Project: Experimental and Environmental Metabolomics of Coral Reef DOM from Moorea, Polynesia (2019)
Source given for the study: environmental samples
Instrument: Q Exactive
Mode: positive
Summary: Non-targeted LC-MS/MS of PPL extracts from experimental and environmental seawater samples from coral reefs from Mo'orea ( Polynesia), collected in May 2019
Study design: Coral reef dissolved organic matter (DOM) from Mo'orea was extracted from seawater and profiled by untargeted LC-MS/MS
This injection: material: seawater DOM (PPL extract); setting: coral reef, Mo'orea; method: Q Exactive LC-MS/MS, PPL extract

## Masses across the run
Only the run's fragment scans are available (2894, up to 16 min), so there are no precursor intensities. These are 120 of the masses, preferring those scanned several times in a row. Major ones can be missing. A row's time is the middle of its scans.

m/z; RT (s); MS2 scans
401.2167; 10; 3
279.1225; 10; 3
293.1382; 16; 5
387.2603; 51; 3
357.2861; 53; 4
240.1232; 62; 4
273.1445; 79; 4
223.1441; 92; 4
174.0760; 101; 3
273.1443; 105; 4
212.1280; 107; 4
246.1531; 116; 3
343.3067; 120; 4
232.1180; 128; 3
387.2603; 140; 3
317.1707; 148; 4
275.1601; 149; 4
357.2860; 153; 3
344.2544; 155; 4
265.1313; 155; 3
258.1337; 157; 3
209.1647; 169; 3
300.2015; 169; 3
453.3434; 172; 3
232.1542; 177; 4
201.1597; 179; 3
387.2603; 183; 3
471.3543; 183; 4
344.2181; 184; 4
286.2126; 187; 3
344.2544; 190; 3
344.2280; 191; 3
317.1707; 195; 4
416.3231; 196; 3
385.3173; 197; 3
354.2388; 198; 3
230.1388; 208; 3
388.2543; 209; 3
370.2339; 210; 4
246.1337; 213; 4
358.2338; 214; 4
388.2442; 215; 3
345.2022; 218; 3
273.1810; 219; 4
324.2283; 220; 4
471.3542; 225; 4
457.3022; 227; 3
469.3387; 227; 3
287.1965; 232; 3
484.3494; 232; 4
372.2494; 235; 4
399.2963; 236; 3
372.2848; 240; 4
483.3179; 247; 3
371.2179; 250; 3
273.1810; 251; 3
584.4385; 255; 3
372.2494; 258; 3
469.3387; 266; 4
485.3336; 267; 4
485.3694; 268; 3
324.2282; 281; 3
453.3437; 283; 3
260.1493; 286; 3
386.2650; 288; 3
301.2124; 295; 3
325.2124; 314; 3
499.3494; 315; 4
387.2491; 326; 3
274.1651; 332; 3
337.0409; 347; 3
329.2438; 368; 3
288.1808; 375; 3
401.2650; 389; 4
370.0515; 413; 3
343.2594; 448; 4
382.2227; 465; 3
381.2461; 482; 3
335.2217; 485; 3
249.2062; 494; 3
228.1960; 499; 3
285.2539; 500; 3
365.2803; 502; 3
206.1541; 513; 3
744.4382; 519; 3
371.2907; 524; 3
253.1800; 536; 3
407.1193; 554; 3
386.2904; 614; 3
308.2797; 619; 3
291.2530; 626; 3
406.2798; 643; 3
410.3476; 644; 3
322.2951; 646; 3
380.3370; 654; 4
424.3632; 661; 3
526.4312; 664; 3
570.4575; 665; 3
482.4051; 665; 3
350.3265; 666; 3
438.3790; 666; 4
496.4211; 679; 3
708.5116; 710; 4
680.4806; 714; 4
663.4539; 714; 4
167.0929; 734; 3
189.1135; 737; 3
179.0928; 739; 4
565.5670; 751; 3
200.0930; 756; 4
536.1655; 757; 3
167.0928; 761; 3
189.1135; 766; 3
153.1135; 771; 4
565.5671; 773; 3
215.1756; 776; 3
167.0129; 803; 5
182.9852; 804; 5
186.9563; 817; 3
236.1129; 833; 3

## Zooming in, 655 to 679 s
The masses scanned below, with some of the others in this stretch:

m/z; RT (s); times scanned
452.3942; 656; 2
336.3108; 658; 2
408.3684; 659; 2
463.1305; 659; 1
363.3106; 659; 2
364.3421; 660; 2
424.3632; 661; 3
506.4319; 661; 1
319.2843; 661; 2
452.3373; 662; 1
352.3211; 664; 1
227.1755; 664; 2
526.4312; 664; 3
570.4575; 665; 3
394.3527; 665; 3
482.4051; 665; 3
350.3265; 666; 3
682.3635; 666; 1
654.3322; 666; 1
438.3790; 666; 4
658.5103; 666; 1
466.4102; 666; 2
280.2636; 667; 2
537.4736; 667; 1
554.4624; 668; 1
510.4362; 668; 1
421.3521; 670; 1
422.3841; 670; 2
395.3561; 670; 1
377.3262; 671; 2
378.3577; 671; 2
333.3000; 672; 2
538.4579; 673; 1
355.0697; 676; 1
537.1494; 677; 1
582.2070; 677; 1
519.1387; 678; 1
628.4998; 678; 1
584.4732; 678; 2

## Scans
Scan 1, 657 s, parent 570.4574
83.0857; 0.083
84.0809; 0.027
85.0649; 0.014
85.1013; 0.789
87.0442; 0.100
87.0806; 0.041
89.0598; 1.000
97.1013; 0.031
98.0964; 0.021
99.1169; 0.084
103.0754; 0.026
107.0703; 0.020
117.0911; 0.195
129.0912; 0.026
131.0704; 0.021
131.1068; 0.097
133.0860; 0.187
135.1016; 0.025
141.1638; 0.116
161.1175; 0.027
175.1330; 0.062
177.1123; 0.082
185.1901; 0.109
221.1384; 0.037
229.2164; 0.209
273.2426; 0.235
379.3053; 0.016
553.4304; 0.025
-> Ion C29H64NO9+, likely [M+NH4]+ of C29H60O9; structure open. (p = 1.00). Likely class: Organooxygen compounds.
Peaks:
  m/z 273.2426 C16H33O3+
  m/z 229.2164 C14H29O2+
  m/z 185.1901 C12H25O+
  m/z 177.1123 C8H17O4+
  m/z 175.1330 C9H19O3+
  m/z 141.1638 C10H21+
  m/z 133.0860 C6H13O3+
  m/z 131.1068 C7H15O2+
  m/z 117.0911 C6H13O2+
  m/z 99.1169 C7H15+
  m/z 89.0598 C4H9O2+
  m/z 87.0806 C5H11O+
  m/z 87.0442 C4H7O2+
  m/z 85.1013 C6H13+
  m/z 83.0857 C6H11+

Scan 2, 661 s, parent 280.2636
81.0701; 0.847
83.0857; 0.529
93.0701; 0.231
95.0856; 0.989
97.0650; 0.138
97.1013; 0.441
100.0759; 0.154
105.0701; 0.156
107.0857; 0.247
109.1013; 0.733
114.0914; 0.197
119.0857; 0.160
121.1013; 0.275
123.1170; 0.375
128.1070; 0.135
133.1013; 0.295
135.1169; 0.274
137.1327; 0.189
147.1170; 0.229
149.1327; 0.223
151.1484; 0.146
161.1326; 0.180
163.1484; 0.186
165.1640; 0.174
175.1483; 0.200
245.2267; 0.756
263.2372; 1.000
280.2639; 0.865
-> Composition C18H34NO+; not identified further. (p = 0.99). Likely class: Fatty Acyls.
Peaks:
  m/z 280.2639 precursor
  m/z 263.2372 C18H31O+ (loss of NH3)
  m/z 245.2267 C18H29+ (loss of H2O + NH3)
  m/z 165.1640 C12H21+
  m/z 163.1484 C12H19+
  m/z 151.1484 C11H19+
  m/z 149.1327 C11H17+
  m/z 147.1170 C11H15+
  m/z 137.1327 C10H17+
  m/z 135.1169 C10H15+
  m/z 133.1013 C10H13+
  m/z 128.1070 C7H14NO+
  m/z 123.1170 C9H15+
  m/z 121.1013 C9H13+
  m/z 119.0857 C9H11+
  m/z 114.0914 C6H12NO+
  m/z 109.1013 C8H13+
  m/z 107.0857 C8H11+
  m/z 105.0701 C8H9+
  m/z 100.0759 C5H10NO+
  m/z 97.1013 C7H13+
  m/z 97.0650 C6H9O+
  m/z 95.0856 C7H11+
  m/z 93.0701 C7H9+
  m/z 83.0857 C6H11+
  m/z 81.0701 C6H9+

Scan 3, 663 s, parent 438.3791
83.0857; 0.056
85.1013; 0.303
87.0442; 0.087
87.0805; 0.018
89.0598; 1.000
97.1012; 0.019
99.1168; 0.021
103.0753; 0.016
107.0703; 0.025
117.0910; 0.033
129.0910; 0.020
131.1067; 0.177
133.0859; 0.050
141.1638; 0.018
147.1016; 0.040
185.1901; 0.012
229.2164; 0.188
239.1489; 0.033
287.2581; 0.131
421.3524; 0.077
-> Ion C23H52NO6+, likely [M+NH4]+ of C23H48O6; structure open. (p = 0.95). Likely class: Organooxygen compounds.
Peaks:
  m/z 421.3524 C23H49O6+ (loss of NH3)
  m/z 229.2164 C14H29O2+
  m/z 131.1067 C7H15O2+
  m/z 87.0442 C4H7O2+
  m/z 85.1013 C6H13+
  m/z 83.0857 C6H11+

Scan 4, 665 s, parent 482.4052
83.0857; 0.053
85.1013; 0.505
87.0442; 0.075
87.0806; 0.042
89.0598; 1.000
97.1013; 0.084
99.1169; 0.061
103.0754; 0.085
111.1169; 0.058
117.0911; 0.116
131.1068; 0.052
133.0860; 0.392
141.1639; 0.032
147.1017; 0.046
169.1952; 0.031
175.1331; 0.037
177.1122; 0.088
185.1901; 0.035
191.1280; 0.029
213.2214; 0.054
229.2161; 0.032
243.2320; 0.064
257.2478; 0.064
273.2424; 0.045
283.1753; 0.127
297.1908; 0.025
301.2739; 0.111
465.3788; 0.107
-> Ion C25H56NO7+, likely [M+NH4]+ of C25H52O7; structure open. (p = 0.95). Likely class: Organooxygen compounds.
Peaks:
  m/z 465.3788 C25H53O7+ (loss of NH3)
  m/z 283.1753 C12H27O7+
  m/z 257.2478 C16H33O2+
  m/z 243.2320 C15H31O2+
  m/z 213.2214 C14H29O+
  m/z 147.1017 C7H15O3+
  m/z 131.1068 C7H15O2+
  m/z 117.0911 C6H13O2+
  m/z 111.1169 C8H15+
  m/z 103.0754 C5H11O2+
  m/z 99.1169 C7H15+
  m/z 97.1013 C7H13+
  m/z 87.0806 C5H11O+
  m/z 87.0442 C4H7O2+
  m/z 85.1013 C6H13+
  m/z 83.0857 C6H11+

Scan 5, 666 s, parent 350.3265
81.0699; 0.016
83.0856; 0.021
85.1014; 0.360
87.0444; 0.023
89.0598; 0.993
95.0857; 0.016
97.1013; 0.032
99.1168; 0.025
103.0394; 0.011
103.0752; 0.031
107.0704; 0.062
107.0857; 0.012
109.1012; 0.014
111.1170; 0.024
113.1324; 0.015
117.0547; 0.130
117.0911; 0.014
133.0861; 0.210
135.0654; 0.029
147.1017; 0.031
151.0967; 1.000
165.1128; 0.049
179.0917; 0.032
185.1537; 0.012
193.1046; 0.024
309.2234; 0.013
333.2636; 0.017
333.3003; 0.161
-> Ion C19H44NO4+, likely [M+NH4]+ of C19H40O4; structure open. (p = 0.97). Likely class: Organooxygen compounds.
Ranked candidates for C19H40O4 [M+NH4]+:
  2-[2-(2-tridecoxyethoxy)ethoxy]ethanol, CCCCCCCCCCCCCOCCOCCOCCO 0.48
  other 0.52
Peaks:
  m/z 333.3003 C19H41O4+ (loss of NH3)
  m/z 165.1128 C7H17O4+
  m/z 151.0967 C6H15O4+
  m/z 117.0547 C5H9O3+
  m/z 107.0704 C4H11O3+
  m/z 85.1014 C6H13+

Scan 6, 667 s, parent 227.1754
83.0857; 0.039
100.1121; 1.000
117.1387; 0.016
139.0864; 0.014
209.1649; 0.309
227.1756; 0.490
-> Composition C12H23N2O2+; not identified further. (p = 1.00).
Peaks:
  m/z 227.1756 precursor
  m/z 209.1649 C12H21N2O+ (loss of H2O)
  m/z 100.1121 C6H14N+

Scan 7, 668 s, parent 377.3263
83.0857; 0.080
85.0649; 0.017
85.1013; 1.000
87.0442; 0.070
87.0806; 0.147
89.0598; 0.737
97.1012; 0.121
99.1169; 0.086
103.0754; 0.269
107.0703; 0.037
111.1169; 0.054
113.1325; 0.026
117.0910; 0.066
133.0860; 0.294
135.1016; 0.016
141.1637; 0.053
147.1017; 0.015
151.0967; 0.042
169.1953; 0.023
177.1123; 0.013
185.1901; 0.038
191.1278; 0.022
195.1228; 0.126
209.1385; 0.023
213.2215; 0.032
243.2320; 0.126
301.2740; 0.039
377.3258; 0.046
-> Ion C21H45O5+, likely [M+H]+ of C21H44O5; structure open. (p = 1.00). Likely class: Organooxygen compounds.
Peaks:
  m/z 377.3258 precursor
  m/z 243.2320 C15H31O2+
  m/z 195.1228 C8H19O5+
  m/z 151.0967 C6H15O4+
  m/z 141.1637 C10H21+
  m/z 117.0910 C6H13O2+
  m/z 111.1169 C8H15+
  m/z 103.0754 C5H11O2+
  m/z 99.1169 C7H15+
  m/z 97.1012 C7H13+
  m/z 87.0806 C5H11O+
  m/z 87.0442 C4H7O2+
  m/z 85.1013 C6H13+
  m/z 83.0857 C6H11+

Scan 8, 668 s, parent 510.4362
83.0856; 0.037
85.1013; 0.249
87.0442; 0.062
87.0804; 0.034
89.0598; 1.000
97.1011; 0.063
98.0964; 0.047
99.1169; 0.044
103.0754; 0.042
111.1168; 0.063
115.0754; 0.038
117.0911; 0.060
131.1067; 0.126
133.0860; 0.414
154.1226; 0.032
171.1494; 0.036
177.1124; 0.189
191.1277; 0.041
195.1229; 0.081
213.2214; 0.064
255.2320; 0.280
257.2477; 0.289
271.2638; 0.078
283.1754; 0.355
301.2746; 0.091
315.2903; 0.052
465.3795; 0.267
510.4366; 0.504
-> Ion C27H60NO7+, likely [M+NH4]+ of C27H56O7; structure open. (p = 0.95). Likely class: Organooxygen compounds.
Ranked candidates for C27H56O7 [M+NH4]+:
  CCCCCCCCCCCCCCCOCCOCCOCCOCCOCCOCCO 0.46
  other 0.54
Peaks:
  m/z 510.4366 precursor
  m/z 465.3795 C25H53O7+ (loss of C2H7N)
  m/z 283.1754 C12H27O7+
  m/z 271.2638 C17H35O2+
  m/z 257.2477 C16H33O2+
  m/z 255.2320 C16H31O2+
  m/z 213.2214 C14H29O+
  m/z 195.1229 C8H19O5+
  m/z 191.1277 C9H19O4+
  m/z 131.1067 C7H15O2+
  m/z 117.0911 C6H13O2+
  m/z 111.1168 C8H15+
  m/z 103.0754 C5H11O2+
  m/z 99.1169 C7H15+
  m/z 97.1011 C7H13+
  m/z 87.0442 C4H7O2+
  m/z 85.1013 C6H13+

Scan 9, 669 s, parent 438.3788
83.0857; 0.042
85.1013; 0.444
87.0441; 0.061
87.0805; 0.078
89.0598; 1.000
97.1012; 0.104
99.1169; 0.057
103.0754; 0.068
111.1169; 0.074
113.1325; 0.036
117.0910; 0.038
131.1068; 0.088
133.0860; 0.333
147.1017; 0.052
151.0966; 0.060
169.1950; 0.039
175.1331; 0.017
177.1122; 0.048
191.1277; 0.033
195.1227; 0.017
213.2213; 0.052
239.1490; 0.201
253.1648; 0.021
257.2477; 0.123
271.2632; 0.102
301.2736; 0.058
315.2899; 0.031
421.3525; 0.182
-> Ion C23H52NO6+, likely [M+NH4]+ of C23H48O6; structure open. (p = 0.96). Likely class: Organooxygen compounds.
Peaks:
  m/z 421.3525 C23H49O6+ (loss of NH3)
  m/z 239.1490 C10H23O6+
  m/z 213.2213 C14H29O+
  m/z 151.0966 C6H15O4+
  m/z 147.1017 C7H15O3+
  m/z 131.1068 C7H15O2+
  m/z 111.1169 C8H15+
  m/z 103.0754 C5H11O2+
  m/z 99.1169 C7H15+
  m/z 97.1012 C7H13+
  m/z 87.0805 C5H11O+
  m/z 87.0441 C4H7O2+
  m/z 85.1013 C6H13+
  m/z 83.0857 C6H11+

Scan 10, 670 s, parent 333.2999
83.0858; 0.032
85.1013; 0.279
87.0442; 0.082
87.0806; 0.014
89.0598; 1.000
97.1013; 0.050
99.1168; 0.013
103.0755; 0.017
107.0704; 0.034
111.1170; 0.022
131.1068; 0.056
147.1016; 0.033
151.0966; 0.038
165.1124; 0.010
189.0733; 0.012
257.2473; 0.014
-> Composition C19H41O4+; not identified further. (p = 0.99). Likely class: Organooxygen compounds. May be an in-source fragment.
Peaks:
  m/z 131.1068 C7H15O2+
  m/z 97.1013 C7H13+
  m/z 87.0442 C4H7O2+
  m/z 85.1013 C6H13+

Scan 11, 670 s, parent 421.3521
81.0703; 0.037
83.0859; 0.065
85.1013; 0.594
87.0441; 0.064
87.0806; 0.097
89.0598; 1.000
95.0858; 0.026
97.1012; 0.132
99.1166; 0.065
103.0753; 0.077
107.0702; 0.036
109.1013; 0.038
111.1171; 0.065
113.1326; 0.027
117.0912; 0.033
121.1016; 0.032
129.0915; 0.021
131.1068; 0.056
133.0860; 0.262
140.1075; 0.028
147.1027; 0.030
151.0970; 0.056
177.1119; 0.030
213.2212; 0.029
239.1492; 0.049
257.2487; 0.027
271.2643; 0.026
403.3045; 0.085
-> Appears at about the same time as scan 3, and together they fit one molecule, C23H48O6, as [M+NH4]+ there and [M+H]+ here. The ion is then C23H49O6+.
Peaks:
  m/z 239.1492 C10H23O6+
  m/z 151.0970 C6H15O4+
  m/z 131.1068 C7H15O2+
  m/z 117.0912 C6H13O2+
  m/z 113.1326 C8H17+
  m/z 111.1171 C8H15+
  m/z 103.0753 C5H11O2+
  m/z 99.1166 C7H15+
  m/z 97.1012 C7H13+
  m/z 87.0806 C5H11O+
  m/z 87.0441 C4H7O2+
  m/z 85.1013 C6H13+
  m/z 83.0859 C6H11+

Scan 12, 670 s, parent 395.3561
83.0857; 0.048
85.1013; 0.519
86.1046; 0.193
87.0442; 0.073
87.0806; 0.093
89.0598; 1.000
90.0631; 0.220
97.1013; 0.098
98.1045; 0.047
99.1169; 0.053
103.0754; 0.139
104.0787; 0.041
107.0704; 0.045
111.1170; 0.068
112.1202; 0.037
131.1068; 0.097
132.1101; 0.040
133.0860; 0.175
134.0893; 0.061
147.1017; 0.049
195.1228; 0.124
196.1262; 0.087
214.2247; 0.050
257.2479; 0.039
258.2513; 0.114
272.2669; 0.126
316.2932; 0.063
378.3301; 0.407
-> Ion C21H48NO5+, likely [M+NH4]+ of C21H44O5; structure open. (p = 0.83) Likely class: Organooxygen compounds. The selected precursor is its M+1 isotope peak.

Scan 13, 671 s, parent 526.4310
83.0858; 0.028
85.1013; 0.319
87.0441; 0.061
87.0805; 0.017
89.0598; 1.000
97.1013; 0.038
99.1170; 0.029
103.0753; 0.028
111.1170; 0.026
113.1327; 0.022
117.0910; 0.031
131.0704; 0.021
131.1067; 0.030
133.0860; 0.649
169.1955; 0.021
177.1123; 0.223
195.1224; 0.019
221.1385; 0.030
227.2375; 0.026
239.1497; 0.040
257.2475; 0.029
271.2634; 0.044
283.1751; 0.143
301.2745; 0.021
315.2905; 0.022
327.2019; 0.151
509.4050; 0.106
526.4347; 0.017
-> Ion C27H60NO8+, likely [M+NH4]+ of C27H56O8; structure open. (p = 0.96).
Ranked candidates for C27H56O8 [M+NH4]+:
  CCCCCCCCCCCCCOCCOCCOCCOCCOCCOCCOCCO 0.19
  CCCCCCCCCCCC(C)OCCOCCOCCOCCOCCOCCOCCO (in silico) 0.10
  other 0.71
Peaks:
  m/z 526.4347 precursor
  m/z 509.4050 C27H57O8+ (loss of NH3)
  m/z 327.2019 C14H31O8+
  m/z 283.1751 C12H27O7+
  m/z 271.2634 C17H35O2+
  m/z 239.1497 C10H23O6+
  m/z 87.0441 C4H7O2+
  m/z 85.1013 C6H13+

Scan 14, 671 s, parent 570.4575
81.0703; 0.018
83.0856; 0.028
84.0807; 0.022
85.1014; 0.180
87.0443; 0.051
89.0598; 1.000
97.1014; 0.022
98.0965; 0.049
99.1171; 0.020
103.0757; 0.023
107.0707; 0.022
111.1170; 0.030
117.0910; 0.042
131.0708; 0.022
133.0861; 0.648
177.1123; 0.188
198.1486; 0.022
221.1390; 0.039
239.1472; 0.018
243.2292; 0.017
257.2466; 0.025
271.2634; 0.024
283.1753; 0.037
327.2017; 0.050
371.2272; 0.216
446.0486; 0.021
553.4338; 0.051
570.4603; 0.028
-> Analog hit: Polidocanol | CCCCCCCCCCCCOCCOCCOCCOCCOCCOCCOCCOCCOCCO | [M+NH4]+ | delta -30.0106 | -CH2O. Formula C29H60O9, [M+NH4]+. The scaffold is a hypothesis.
Peaks:
  m/z 570.4603 precursor
  m/z 371.2272 C16H35O9+
  m/z 327.2017 C14H31O8+
  m/z 283.1753 C12H27O7+
  m/z 271.2634 C17H35O2+
  m/z 221.1390 C10H21O5+
  m/z 177.1123 C8H17O4+
  m/z 133.0861 C6H13O3+
  m/z 131.0708 C6H11O3+
  m/z 117.0910 C6H13O2+
  m/z 111.1170 C8H15+
  m/z 107.0707 C4H11O3+
  m/z 103.0757 C5H11O2+
  m/z 99.1171 C7H15+
  m/z 97.1014 C7H13+
  m/z 89.0598 C4H9O2+
  m/z 87.0443 C4H7O2+
  m/z 85.1014 C6H13+
  m/z 83.0856 C6H11+

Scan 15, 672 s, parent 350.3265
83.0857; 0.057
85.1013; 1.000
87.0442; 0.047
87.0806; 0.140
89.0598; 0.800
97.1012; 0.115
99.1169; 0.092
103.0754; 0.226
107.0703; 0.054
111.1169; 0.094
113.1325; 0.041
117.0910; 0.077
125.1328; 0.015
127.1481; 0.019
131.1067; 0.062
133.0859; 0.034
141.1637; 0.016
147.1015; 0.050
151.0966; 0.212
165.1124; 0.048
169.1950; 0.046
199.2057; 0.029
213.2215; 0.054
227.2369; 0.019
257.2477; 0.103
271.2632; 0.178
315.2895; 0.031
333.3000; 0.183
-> Ion C19H44NO4+, likely [M+NH4]+ of C19H40O4; structure open. (p = 0.95).
Ranked candidates for C19H40O4 [M+NH4]+:
  2-[2-(2-tridecoxyethoxy)ethoxy]ethanol, CCCCCCCCCCCCCOCCOCCOCCO 0.46
  2-[2-[2-(11-methyldodecoxy)ethoxy]ethoxy]ethanol, CC(C)CCCCCCCCCCOCCOCCOCCO 0.05
  CCCCCCCCCCCCOCCCOCCOCCO (in silico) 0.03
  other 0.46
Peaks:
  m/z 333.3000 C19H41O4+ (loss of NH3)
  m/z 271.2632 C17H35O2+
  m/z 257.2477 C16H33O2+
  m/z 169.1950 C12H25+
  m/z 165.1124 C7H17O4+
  m/z 151.0966 C6H15O4+
  m/z 147.1015 C7H15O3+
  m/z 131.1067 C7H15O2+
  m/z 117.0910 C6H13O2+
  m/z 113.1325 C8H17+
  m/z 111.1169 C8H15+
  m/z 107.0703 C4H11O3+
  m/z 103.0754 C5H11O2+
  m/z 99.1169 C7H15+
  m/z 97.1012 C7H13+
  m/z 87.0806 C5H11O+
  m/z 87.0442 C4H7O2+
  m/z 85.1013 C6H13+
  m/z 83.0857 C6H11+

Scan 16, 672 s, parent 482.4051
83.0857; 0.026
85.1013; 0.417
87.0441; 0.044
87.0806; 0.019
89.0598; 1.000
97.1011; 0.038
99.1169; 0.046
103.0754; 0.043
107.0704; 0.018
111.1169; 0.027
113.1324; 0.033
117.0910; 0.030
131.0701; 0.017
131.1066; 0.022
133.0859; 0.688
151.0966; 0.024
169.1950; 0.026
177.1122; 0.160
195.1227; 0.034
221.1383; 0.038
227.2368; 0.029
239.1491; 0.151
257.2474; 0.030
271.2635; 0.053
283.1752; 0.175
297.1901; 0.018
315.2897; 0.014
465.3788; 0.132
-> Ion C25H56NO7+, likely [M+NH4]+ of C25H52O7; structure open. (p = 0.98). Likely class: Organooxygen compounds.
Peaks:
  m/z 465.3788 C25H53O7+ (loss of NH3)
  m/z 283.1752 C12H27O7+
  m/z 239.1491 C10H23O6+
  m/z 103.0754 C5H11O2+
  m/z 99.1169 C7H15+
  m/z 87.0441 C4H7O2+
  m/z 85.1013 C6H13+

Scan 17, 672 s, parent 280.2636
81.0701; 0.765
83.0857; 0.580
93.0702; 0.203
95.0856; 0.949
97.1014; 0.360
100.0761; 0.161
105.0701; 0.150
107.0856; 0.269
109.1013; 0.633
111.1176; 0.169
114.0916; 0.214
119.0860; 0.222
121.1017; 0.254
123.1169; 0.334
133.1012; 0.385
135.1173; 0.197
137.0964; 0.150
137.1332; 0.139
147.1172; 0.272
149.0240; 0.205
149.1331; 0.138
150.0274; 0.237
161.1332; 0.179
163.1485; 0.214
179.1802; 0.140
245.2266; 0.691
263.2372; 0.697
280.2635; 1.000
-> Composition C18H34NO+; not identified further. (p = 0.99).
Peaks:
  m/z 280.2635 precursor
  m/z 263.2372 C18H31O+ (loss of NH3)
  m/z 245.2266 C18H29+ (loss of H2O + NH3)
  m/z 179.1802 C13H23+
  m/z 163.1485 C12H19+
  m/z 149.1331 C11H17+
  m/z 147.1172 C11H15+
  m/z 137.1332 C10H17+
  m/z 137.0964 C9H13O+
  m/z 135.1173 C10H15+
  m/z 133.1012 C10H13+
  m/z 123.1169 C9H15+
  m/z 121.1017 C9H13+
  m/z 119.0860 C9H11+
  m/z 114.0916 C6H12NO+
  m/z 111.1176 C8H15+
  m/z 109.1013 C8H13+
  m/z 107.0856 C8H11+
  m/z 105.0701 C8H9+
  m/z 100.0761 C5H10NO+
  m/z 97.1014 C7H13+
  m/z 95.0856 C7H11+
  m/z 93.0702 C7H9+
  m/z 83.0857 C6H11+
  m/z 81.0701 C6H9+

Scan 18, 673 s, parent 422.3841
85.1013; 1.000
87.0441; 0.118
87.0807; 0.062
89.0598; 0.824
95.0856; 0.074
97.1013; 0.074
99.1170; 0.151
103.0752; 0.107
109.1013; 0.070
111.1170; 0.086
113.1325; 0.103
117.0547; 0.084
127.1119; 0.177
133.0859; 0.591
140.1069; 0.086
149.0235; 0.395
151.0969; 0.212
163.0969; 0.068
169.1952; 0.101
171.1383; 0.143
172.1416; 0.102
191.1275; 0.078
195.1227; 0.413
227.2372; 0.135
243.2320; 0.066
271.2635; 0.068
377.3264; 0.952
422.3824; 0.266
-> Tentatively 2-[2-[2-(2-pentadecoxyethoxy)ethoxy]ethoxy]ethanol, CCCCCCCCCCCCCCCOCCOCCOCCOCCO or a related isomer (C23H48O5, [M+NH4]+). (p = 0.51). Likely class: Organooxygen compounds.
Ranked candidates for C23H48O5 [M+NH4]+:
  2-[2-[2-(2-pentadecoxyethoxy)ethoxy]ethoxy]ethanol, CCCCCCCCCCCCCCCOCCOCCOCCOCCO 0.07
  CCCCCCCCCCCCOCCOCCOCCOCCOC(C)C 0.05
  other 0.88
Peaks:
  m/z 422.3824 precursor
  m/z 377.3264 C21H45O5+ (loss of C2H7N)
  m/z 227.2372 C15H31O+
  m/z 195.1227 C8H19O5+
  m/z 191.1275 C9H19O4+
  m/z 171.1383 C10H19O2+
  m/z 169.1952 C12H25+
  m/z 163.0969 C7H15O4+
  m/z 151.0969 C6H15O4+
  m/z 127.1119 C8H15O+
  m/z 117.0547 C5H9O3+
  m/z 113.1325 C8H17+
  m/z 111.1170 C8H15+
  m/z 109.1013 C8H13+
  m/z 103.0752 C5H11O2+
  m/z 99.1170 C7H15+
  m/z 97.1013 C7H13+
  m/z 95.0856 C7H11+
  m/z 87.0807 C5H11O+
  m/z 87.0441 C4H7O2+
  m/z 85.1013 C6H13+

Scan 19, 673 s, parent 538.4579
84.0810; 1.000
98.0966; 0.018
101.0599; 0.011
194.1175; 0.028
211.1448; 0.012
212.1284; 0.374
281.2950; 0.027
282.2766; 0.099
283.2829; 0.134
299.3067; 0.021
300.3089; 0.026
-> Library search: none. Formula candidates: C31H60N3O4+, score 0.29. Small ions: 84.0810 C5H10N+.

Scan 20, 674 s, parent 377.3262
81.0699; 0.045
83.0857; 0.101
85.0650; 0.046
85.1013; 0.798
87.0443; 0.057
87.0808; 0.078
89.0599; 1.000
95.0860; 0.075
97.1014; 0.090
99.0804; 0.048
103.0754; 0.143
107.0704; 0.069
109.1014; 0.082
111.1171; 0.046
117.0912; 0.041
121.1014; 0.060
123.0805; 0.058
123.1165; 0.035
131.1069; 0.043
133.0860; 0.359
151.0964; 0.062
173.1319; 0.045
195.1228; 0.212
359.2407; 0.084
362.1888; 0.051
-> Ion C21H45O5+, likely [M+H]+ of C21H44O5; structure open. (p = 0.97). Likely class: Organooxygen compounds.
Peaks:
  m/z 195.1228 C8H19O5+
  m/z 173.1319 C13H17+
  m/z 151.0964 C6H15O4+
  m/z 131.1069 C7H15O2+
  m/z 123.0805 C8H11O+
  m/z 121.1014 C9H13+
  m/z 117.0912 C6H13O2+
  m/z 111.1171 C8H15+
  m/z 109.1014 C8H13+
  m/z 107.0704 C4H11O3+
  m/z 103.0754 C5H11O2+
  m/z 99.0804 C6H11O+
  m/z 97.1014 C7H13+
  m/z 95.0860 C7H11+
  m/z 87.0808 C5H11O+
  m/z 87.0443 C4H7O2+
  m/z 85.1013 C6H13+
  m/z 85.0650 C5H9O+
  m/z 83.0857 C6H11+
  m/z 81.0699 C6H9+

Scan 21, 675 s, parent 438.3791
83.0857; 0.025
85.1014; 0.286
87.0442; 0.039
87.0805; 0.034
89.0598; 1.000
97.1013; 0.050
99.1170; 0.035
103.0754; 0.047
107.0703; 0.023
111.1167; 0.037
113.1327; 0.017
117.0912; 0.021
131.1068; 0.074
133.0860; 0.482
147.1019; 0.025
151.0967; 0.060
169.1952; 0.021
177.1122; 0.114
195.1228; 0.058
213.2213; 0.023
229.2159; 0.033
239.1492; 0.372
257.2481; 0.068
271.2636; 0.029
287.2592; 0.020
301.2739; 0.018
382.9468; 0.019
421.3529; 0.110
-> Ion C23H52NO6+, likely [M+NH4]+ of C23H48O6; structure open. (p = 0.97). Likely class: Organooxygen compounds.
Peaks:
  m/z 421.3529 C23H49O6+ (loss of NH3)
  m/z 239.1492 C10H23O6+
  m/z 195.1228 C8H19O5+
  m/z 151.0967 C6H15O4+
  m/z 131.1068 C7H15O2+
  m/z 103.0754 C5H11O2+
  m/z 97.1013 C7H13+
  m/z 85.1014 C6H13+

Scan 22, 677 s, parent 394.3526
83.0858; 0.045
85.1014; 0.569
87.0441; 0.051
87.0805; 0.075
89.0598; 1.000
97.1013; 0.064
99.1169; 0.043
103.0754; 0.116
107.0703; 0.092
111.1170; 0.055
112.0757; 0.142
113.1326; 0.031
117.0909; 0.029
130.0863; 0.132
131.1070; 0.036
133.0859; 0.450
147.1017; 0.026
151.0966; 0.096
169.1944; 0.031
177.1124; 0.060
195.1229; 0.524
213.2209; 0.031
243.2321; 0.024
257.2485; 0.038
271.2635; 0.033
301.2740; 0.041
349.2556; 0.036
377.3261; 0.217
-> Ion C21H48NO5+, likely [M+NH4]+ of C21H44O5; structure open. (p = 0.97). Likely class: Organooxygen compounds.
Ranked candidates for C21H44O5 [M+NH4]+:
  2-[2-[2-(2-tridecoxyethoxy)ethoxy]ethoxy]ethanol, CCCCCCCCCCCCCOCCOCCOCCOCCO 0.27
  CCCCCCCCCCCCOCCCOCCOCCOCCO (in silico) 0.04
  other 0.69
Peaks:
  m/z 377.3261 C21H45O5+ (loss of NH3)
  m/z 301.2740 C18H37O3+
  m/z 195.1229 C8H19O5+
  m/z 151.0966 C6H15O4+
  m/z 111.1170 C8H15+
  m/z 107.0703 C4H11O3+
  m/z 103.0754 C5H11O2+
  m/z 99.1169 C7H15+
  m/z 97.1013 C7H13+
  m/z 87.0805 C5H11O+
  m/z 87.0441 C4H7O2+
  m/z 85.1014 C6H13+
  m/z 83.0858 C6H11+

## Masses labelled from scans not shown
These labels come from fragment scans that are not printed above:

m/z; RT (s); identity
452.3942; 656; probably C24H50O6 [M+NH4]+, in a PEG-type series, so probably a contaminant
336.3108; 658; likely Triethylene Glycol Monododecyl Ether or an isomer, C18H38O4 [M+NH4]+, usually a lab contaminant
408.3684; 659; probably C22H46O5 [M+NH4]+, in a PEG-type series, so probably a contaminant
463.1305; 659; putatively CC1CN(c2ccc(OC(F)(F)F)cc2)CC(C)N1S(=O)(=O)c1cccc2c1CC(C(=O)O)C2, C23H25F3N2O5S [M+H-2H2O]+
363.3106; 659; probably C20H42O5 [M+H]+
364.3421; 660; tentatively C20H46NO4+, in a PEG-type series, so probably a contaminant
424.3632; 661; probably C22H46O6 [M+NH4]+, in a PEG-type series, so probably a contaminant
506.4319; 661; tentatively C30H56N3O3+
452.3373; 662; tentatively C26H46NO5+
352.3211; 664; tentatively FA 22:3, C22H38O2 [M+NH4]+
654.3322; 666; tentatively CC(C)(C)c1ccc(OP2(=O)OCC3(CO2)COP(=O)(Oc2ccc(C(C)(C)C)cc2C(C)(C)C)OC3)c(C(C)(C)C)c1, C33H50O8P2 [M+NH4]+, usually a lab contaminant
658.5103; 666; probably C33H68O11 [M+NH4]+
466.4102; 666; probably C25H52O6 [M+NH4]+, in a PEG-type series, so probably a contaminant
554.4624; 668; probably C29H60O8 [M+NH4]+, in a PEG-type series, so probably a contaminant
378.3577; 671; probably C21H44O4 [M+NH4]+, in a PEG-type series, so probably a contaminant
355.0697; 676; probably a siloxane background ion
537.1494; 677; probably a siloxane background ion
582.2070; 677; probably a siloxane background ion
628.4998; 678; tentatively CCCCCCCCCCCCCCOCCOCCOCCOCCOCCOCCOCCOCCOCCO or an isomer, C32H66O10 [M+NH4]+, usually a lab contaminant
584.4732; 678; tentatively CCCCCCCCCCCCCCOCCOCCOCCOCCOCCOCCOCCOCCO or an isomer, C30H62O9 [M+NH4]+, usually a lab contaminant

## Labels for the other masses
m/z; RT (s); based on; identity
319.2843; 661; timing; probably [M+H]+ of the molecule that gives 336.3108 (likely Triethylene Glycol Monododecyl Ether or an isomer), usually a lab contaminant
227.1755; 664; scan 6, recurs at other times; C12H23N2O2+ (perhaps background, or a peak's tail)
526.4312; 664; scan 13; probably C27H56O8 [M+NH4]+, in a PEG-type series, so probably a contaminant
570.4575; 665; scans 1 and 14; probably C29H60O9 [M+NH4]+, in a PEG-type series, so probably a contaminant
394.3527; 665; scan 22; probably C21H44O5 [M+NH4]+, in a PEG-type series, so probably a contaminant
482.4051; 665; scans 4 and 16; probably C25H52O7 [M+NH4]+, in a PEG-type series, so probably a contaminant
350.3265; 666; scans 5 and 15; probably C19H40O4 [M+NH4]+, in a PEG-type series, so probably a contaminant
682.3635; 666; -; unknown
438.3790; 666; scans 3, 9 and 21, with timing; probably [M+NH4]+ of the molecule that gives 421.3521 (C23H48O6)
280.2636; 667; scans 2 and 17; C18H34NO+
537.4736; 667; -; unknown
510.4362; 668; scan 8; probably C27H56O7 [M+NH4]+, in a PEG-type series, so probably a contaminant
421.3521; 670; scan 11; probably C23H48O6 [M+H]+
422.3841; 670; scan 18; tentatively 2-[2-[2-(2-pentadecoxyethoxy)ethoxy]ethoxy]ethanol or an isomer, C23H48O5 [M+NH4]+, usually a lab contaminant
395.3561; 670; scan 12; perhaps an isotope peak of C21H48NO5+
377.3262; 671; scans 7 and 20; probably C21H44O5 [M+H]+
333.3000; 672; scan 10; C19H41O4+
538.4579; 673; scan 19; unknown
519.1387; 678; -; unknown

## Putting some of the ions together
- At 658 s, 2 masses probably come from one molecule, likely Triethylene Glycol Monododecyl Ether or an isomer (C18H38O4), usually a lab contaminant: 336.3108 [M+NH4]+ and 319.2843 [M+H]+.
- At 670 s, 2 masses probably come from one molecule, C23H48O6: 421.3521 [M+H]+ and 438.3790 [M+NH4]+.